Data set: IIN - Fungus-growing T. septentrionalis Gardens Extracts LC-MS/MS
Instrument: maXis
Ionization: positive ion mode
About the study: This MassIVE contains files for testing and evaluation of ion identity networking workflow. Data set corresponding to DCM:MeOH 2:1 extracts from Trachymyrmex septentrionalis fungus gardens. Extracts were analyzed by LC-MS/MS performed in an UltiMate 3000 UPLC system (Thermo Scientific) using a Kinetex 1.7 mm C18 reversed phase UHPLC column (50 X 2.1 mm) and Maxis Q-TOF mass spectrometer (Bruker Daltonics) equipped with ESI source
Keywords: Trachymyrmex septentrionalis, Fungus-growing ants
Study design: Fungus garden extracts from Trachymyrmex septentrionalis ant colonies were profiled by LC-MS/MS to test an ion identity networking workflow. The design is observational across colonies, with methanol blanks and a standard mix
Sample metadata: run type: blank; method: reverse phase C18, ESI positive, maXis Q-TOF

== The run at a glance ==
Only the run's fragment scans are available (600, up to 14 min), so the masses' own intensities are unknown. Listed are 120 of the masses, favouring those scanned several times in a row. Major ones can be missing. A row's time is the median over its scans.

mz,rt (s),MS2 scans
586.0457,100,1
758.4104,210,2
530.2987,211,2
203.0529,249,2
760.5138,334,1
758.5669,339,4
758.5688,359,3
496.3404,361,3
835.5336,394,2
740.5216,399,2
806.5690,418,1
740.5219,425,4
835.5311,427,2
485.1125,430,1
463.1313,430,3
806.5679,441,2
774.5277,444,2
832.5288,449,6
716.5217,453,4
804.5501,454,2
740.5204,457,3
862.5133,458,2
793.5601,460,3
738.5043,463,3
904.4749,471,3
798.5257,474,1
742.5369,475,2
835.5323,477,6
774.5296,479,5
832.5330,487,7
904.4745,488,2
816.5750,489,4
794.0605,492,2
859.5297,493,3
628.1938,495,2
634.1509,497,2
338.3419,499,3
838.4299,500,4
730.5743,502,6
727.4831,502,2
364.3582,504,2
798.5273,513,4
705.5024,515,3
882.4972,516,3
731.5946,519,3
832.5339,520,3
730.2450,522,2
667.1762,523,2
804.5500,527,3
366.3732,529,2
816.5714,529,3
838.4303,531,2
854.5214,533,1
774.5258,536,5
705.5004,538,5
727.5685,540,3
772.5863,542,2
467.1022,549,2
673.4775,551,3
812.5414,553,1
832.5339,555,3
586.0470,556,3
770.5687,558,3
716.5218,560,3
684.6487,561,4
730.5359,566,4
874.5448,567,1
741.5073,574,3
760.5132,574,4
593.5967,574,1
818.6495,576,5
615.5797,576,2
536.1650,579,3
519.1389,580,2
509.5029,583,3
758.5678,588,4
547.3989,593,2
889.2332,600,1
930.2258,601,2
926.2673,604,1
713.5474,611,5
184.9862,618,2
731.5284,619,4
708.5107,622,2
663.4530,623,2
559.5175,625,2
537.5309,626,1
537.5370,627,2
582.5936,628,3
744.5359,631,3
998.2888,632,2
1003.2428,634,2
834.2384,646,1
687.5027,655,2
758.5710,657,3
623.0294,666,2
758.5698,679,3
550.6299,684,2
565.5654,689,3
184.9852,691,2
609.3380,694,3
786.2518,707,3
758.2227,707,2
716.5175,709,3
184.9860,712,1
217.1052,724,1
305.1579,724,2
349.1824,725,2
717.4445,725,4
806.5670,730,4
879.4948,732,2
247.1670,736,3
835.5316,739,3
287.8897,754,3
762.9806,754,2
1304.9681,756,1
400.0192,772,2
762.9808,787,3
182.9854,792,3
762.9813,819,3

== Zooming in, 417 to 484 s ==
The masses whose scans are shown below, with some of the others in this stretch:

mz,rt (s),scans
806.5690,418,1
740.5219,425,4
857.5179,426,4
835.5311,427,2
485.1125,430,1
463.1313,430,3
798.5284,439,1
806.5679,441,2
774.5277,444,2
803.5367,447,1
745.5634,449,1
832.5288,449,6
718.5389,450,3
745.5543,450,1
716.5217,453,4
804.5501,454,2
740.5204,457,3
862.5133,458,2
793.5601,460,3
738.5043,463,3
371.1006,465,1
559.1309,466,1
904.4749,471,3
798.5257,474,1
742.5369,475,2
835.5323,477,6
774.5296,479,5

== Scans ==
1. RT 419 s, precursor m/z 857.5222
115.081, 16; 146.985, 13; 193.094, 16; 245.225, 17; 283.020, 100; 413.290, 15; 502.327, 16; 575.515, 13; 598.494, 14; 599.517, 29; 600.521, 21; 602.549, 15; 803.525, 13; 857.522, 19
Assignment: Tentatively the lipid PI 34:2 (C43H79O13P, [M+Na]+). A better scan would help confirm this. (p = 0.63).
Peak formulas, by exact mass: 146.985 C4H4O4P+ | 857.522 C43H79NaO13P+ (precursor)

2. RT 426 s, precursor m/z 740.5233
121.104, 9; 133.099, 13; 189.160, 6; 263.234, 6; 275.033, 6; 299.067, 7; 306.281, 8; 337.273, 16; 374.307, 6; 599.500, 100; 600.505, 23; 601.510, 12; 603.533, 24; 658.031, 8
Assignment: [M+H]+ of PE 36:4, C41H74NO8P (rule-based lipid annotation).
Peak formulas, by exact mass: 306.281 C20H36NO+ | 337.273 C21H37O3+ | 374.307 C24H40NO2+ | 599.500 C39H67O4+ (loss of C2H8NO4P) | 603.533 C39H71O4+ (loss of C2H4NO4P)

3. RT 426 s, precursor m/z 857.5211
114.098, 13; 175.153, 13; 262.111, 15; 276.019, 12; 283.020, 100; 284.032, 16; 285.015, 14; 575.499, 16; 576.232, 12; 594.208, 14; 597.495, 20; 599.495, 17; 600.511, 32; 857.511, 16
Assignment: Tentatively the lipid PI 34:2 (C43H79O13P, [M+Na]+). A better scan would help confirm this. (p = 0.69).
Peak formulas, by exact mass: 597.495 C34H71NaO4P+ | 857.511 C43H79NaO13P+ (precursor)

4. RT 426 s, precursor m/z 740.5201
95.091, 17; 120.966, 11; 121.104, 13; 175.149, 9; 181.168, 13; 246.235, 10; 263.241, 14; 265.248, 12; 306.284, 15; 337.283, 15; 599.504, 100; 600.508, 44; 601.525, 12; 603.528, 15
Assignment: phosphatidylethanolamine; PE 36:4; C41H74NO8P; [M+H]+. Only the total of carbons and double bonds is known.
Peak formulas, by exact mass: 175.149 C13H19+ | 599.504 C39H67O4+ (loss of C2H8NO4P)

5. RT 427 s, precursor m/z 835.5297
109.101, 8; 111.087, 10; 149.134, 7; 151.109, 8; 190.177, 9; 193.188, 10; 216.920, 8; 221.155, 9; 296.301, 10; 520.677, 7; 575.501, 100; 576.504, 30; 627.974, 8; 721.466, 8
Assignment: Probably PI 34:2, C43H79O13P, as [M+H]+. (p = 0.74).
Peak formulas, by exact mass: 109.101 C8H13+ | 221.155 C14H21O2+ | 575.501 C37H67O4+ | 721.466 C37H70O11P+ (loss of C6H10O2)

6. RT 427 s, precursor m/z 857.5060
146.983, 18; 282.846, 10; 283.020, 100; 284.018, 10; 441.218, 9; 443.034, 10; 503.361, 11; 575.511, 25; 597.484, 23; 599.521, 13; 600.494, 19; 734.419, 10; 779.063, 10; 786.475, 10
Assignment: Tentatively the lipid PI 34:2 (C43H79O13P, [M+Na]+). A better scan would help confirm this. (p = 0.69).
Peak formulas, by exact mass: 146.983 C4H4O4P+ | 599.521 C36H71O6+

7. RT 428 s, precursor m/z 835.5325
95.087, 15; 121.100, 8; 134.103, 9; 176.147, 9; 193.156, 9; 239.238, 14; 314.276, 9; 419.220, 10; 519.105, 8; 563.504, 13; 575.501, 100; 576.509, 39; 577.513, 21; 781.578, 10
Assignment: Likely formula C43H79O13P ([M+H]+, ion C43H80O13P+). (p = 0.75). Class: Glycerophospholipids.
Peak formulas, by exact mass: 121.100 C9H13+ | 239.238 C16H31O+ | 563.504 C36H67O4+ | 575.501 C37H67O4+

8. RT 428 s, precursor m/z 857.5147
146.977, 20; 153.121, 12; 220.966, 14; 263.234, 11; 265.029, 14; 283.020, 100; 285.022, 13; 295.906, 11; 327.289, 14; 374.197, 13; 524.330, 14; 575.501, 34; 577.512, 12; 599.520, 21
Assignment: Probably PI 34:2, C43H79O13P, as [M+Na]+. (p = 0.74).
Peak formulas, by exact mass: 263.234 C16H32NaO+ | 327.289 C20H39O3+

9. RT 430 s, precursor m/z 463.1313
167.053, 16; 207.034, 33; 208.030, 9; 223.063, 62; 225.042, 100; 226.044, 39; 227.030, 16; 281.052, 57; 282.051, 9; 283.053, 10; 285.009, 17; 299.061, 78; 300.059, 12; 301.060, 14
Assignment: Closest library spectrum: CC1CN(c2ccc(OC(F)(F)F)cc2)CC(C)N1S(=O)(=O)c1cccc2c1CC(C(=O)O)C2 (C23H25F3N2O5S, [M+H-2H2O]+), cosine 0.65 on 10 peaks; too weak to name it.

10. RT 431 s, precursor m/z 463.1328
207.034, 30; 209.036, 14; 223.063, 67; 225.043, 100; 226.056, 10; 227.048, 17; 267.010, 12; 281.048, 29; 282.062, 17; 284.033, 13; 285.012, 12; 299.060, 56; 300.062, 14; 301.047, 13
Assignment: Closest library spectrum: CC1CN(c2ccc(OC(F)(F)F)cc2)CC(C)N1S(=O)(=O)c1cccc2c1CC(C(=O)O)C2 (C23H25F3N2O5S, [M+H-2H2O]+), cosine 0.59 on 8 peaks; too weak to name it.

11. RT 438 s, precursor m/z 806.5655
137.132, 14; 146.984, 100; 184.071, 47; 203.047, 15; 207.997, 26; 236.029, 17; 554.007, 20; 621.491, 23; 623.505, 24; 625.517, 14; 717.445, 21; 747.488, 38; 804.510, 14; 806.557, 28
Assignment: Likely formula C46H80NO8P ([M+H]+, ion C46H81NO8P+). (p = 0.74).
Peak formulas, by exact mass: 137.132 C10H17+ | 146.984 C4H4O4P+ | 203.047 C8H12O4P+ | 621.491 C41H65O4+

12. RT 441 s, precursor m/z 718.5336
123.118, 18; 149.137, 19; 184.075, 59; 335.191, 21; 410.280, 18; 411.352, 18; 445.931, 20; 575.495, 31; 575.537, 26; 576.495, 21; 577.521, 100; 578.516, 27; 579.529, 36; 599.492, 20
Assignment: Best ion formula, uncertain: C39H77NO8P+. (p = 0.85). Class: Glycerophospholipids.
Peak formulas, by exact mass: 184.075 C12H10NO+ | 575.537 C38H71O3+ (loss of CH6NO5P) | 577.521 C37H69O4+ (loss of C2H8NO4P) | 578.516 C36H68NO4+ (loss of C3H9O4P)

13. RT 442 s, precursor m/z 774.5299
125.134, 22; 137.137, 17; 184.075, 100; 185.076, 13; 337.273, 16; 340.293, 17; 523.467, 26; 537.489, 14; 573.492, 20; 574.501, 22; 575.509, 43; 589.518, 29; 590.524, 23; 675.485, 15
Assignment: Tentatively the lipid PS 35:2 (C41H76NO10P, [M+H]+). (p = 0.64).
Peak formulas, by exact mass: 337.273 C21H37O3+ | 537.489 C34H65O4+ | 589.518 C38H69O4+ (loss of C3H8NO6P) | 590.524 C34H73NO4P+ (loss of C7H4O6)

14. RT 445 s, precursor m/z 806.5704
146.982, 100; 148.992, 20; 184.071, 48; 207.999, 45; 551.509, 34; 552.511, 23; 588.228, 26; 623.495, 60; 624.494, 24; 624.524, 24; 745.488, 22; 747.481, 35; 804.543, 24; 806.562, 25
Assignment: Best ion formula, uncertain: C46H81NO8P+. A better scan would help confirm this.

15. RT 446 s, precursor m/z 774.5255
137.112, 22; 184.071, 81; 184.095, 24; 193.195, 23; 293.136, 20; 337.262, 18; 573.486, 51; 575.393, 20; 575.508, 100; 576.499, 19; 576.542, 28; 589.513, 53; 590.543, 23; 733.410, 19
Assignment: PS 35:2, C41H76NO10P, [M+H]+; phosphatidylserine by its class-specific fragments.
Peak formulas, by exact mass: 184.095 C9H14NO3+ | 193.195 C14H25+ | 293.136 C16H21O5+ | 573.486 C37H65O4+ | 575.393 C27H60O10P+ (loss of C14H17N) | 576.499 C36H66NO4+ (loss of C5H11O6P)

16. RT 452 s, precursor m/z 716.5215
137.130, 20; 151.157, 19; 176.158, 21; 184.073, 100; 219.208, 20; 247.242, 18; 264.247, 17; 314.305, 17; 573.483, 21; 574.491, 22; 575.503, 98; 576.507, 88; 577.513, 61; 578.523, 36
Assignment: Ion formula C39H75NO8P+; adduct and structure open. (p = 0.99). Class: Glycerophospholipids.
Peak formulas, by exact mass: 184.073 C5H15NO4P+ | 247.242 C18H31+ | 314.305 C19H40NO2+ | 574.491 C33H69NO4P+ (loss of C6H6O4) | 575.503 C37H67O4+ (loss of C2H8NO4P) | 576.507 C33H71NO4P+ (loss of C6H4O4)

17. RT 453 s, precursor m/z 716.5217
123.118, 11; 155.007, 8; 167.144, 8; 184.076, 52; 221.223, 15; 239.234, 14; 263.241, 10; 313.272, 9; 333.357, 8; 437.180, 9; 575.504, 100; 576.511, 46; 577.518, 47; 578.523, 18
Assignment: Ion formula C39H75NO8P+; adduct and structure open. (p = 0.99). Class: Glycerophospholipids.
Peak formulas, by exact mass: 123.118 C9H15+ | 167.144 C11H19O+ | 184.076 C12H10NO+ | 313.272 C19H37O3+ | 575.504 C37H67O4+ (loss of C2H8NO4P) | 576.511 C33H71NO4P+ (loss of C6H4O4) | 577.518 C37H69O4+ (loss of C2H6NO4P)

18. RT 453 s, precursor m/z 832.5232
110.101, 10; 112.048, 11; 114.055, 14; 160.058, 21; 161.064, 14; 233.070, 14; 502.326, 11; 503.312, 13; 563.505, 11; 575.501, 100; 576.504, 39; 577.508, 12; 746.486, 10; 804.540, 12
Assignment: Small ions: 114.055 C5H8NO2+.

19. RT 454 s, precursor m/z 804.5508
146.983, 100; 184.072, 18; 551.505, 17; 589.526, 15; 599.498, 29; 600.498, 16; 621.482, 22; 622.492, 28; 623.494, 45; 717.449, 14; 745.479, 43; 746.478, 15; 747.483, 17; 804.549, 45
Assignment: Likely formula C46H78NO8P ([M+H]+, ion C46H79NO8P+). (p = 0.74). Class: Glycerophospholipids.
Peak formulas, by exact mass: 146.983 C4H4O4P+ | 184.072 C5H15NO4P+ | 551.505 C35H67O4+ | 600.498 C38H66NO4+ | 622.492 C37H69NO4P+ (loss of C9H10O4) | 717.449 C41H66O8P+ (loss of C5H13N) | 745.479 C43H70O8P+ (loss of C3H9N) | 746.478 C42H69NO8P+ (loss of C4H10) | 804.549 C46H79NO8P+ (precursor)

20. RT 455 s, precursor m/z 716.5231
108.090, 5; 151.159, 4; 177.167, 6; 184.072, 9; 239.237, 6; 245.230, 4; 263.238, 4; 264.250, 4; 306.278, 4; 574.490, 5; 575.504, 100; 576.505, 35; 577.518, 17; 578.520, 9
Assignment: Ion formula C39H75NO8P+; adduct and structure open. (p = 1.00). Class: Glycerophospholipids.
Peak formulas, by exact mass: 184.072 C5H15NO4P+ | 239.237 C16H31O+ | 263.238 C18H31O+ | 306.278 C20H36NO+ | 575.504 C37H67O4+ (loss of C2H8NO4P) | 577.518 C37H69O4+ (loss of C2H6NO4P)

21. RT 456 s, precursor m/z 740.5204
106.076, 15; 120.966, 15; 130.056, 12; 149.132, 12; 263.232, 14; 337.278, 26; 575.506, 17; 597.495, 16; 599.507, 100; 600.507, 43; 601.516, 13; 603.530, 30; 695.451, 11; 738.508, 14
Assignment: Fragments are those of a phosphatidylethanolamine. Mass fits PE 36:4, C41H74NO8P, as [M+H]+. Only the total of carbons and double bonds is known.
Peak formulas, by exact mass: 149.132 C11H17+ | 599.507 C39H67O4+ (loss of C2H8NO4P) | 600.507 C35H71NO4P+ (loss of C6H4O4) | 601.516 C39H69O4+ (loss of C2H6NO4P)

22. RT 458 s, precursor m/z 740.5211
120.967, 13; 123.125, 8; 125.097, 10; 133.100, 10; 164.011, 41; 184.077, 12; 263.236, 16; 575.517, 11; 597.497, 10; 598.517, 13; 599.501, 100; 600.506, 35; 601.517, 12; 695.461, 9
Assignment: Ion formula C41H75NO8P+; adduct and structure open. (p = 0.95). Class: Glycerophospholipids.
Peak formulas, by exact mass: 133.100 C10H13+ | 164.011 C4H7NO4P+ | 184.077 C12H10NO+ | 263.236 C18H31O+ | 597.497 C36H70O4P+ (loss of C5H5NO4) | 598.517 C39H68NO3+ (loss of C2H7O5P) | 599.501 C39H67O4+ (loss of C2H8NO4P) | 601.517 C39H69O4+ (loss of C2H6NO4P) | 695.461 C39H68O8P+ (loss of C2H7N)

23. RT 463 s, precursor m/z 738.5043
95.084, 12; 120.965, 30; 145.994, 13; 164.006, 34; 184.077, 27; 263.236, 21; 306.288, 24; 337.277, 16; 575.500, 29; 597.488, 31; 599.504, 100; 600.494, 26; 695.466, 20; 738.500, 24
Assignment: Best ion formula, uncertain: C39H74NNaO8P+. (p = 0.57). Class: Glycerophospholipids.
Peak formulas, by exact mass: 695.466 C37H69NaO8P+ (loss of C2H5N) | 738.500 C39H74NNaO8P+ (precursor)

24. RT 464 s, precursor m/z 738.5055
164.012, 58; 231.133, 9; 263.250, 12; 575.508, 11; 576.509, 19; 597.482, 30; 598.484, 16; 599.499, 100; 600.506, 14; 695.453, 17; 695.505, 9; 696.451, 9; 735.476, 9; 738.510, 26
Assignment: Tentatively the lipid PE 34:2 (C39H74NO8P, [M+Na]+). This ion alone may not settle the call. (p = 0.65).
Peak formulas, by exact mass: 575.508 C37H67O4+ (loss of C2H7NNaO4P) | 597.482 C37H66NaO4+ (loss of C2H8NO4P) | 599.499 C37H68NaO4+ (loss of C2H6NO4P) | 696.451 C36H68NNaO8P+ (loss of C3H6) | 738.510 C39H74NNaO8P+ (precursor)

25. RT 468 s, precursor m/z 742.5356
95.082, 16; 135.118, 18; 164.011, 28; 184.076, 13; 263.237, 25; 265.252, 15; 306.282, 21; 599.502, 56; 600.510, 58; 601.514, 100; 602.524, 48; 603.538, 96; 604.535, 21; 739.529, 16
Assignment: Ion formula C41H77NO8P+; adduct and structure open. (p = 0.99). Class: Glycerophospholipids.
Peak formulas, by exact mass: 135.118 C10H15+ | 164.011 C4H7NO4P+ | 184.076 C12H10NO+ | 263.237 C18H31O+ | 265.252 C18H33O+ | 599.502 C39H67O4+ | 600.510 C35H71NO4P+ (loss of C6H6O4) | 602.524 C35H73NO4P+ (loss of C6H4O4) | 603.538 C39H71O4+ (loss of C2H6NO4P)

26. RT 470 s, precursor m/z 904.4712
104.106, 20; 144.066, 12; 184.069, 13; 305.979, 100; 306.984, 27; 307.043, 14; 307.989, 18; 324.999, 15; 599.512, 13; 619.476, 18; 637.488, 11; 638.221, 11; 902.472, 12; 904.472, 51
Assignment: Small ions: 144.066 C6H10NO3+, 104.106 C5H14NO+.

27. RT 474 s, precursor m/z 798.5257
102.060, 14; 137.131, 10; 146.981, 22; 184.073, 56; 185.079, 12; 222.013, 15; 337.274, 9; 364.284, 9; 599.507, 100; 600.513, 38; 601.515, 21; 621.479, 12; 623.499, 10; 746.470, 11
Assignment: Likely formula C43H76NO10P ([M+H]+, ion C43H77NO10P+). (p = 0.83). Class: Glycerophospholipids.
Peak formulas, by exact mass: 184.073 C5H15NO4P+ | 337.274 C21H37O3+ | 364.284 C22H38NO3+ | 746.470 C42H69NO8P+

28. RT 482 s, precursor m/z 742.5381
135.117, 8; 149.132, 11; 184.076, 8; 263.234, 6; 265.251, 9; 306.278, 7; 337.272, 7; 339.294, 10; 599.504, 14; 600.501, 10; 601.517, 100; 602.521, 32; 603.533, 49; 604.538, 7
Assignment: Ion formula C41H77NO8P+; adduct and structure open. (p = 0.99). Class: Glycerophospholipids.
Peak formulas, by exact mass: 135.117 C10H15+ | 149.132 C11H17+ | 184.076 C12H10NO+ | 265.251 C18H33O+ | 306.278 C20H36NO+ | 337.272 C21H37O3+ | 599.504 C39H67O4+ | 600.501 C38H66NO4+ | 601.517 C39H69O4+ (loss of C2H8NO4P) | 603.533 C39H71O4+ (loss of C2H6NO4P)

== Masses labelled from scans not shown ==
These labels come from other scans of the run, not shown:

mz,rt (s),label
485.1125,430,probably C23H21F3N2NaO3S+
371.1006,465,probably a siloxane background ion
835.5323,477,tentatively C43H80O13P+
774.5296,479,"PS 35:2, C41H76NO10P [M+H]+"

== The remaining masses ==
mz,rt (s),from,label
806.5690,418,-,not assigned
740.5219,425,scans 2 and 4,"PE 36:4, C41H74NO8P [M+H]+"
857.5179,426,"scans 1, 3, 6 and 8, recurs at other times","likely PI 34:2, C43H79O13P [M+Na]+ (perhaps background, or a peak's tail)"
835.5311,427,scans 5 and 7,"likely PI 34:2, C43H79O13P [M+H]+"
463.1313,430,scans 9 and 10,not assigned
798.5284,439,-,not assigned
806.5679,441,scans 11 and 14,probably C46H80NO8P [M+H]+
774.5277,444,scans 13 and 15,"PS 35:2, C41H76NO10P [M+H]+"
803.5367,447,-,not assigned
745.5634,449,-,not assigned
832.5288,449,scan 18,not assigned
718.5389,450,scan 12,tentatively C39H77NO8P+
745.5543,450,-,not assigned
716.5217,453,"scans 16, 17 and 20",C39H75NO8P+
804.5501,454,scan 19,probably C46H78NO8P [M+H]+
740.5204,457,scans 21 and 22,"PE 36:4, C41H74NO8P [M+H]+"
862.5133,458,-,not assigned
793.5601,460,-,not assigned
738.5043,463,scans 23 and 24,"tentatively PE 34:2, C39H74NO8P [M+Na]+"
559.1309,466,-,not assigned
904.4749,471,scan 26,not assigned
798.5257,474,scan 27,probably C43H76NO10P [M+H]+
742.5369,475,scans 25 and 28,C41H77NO8P+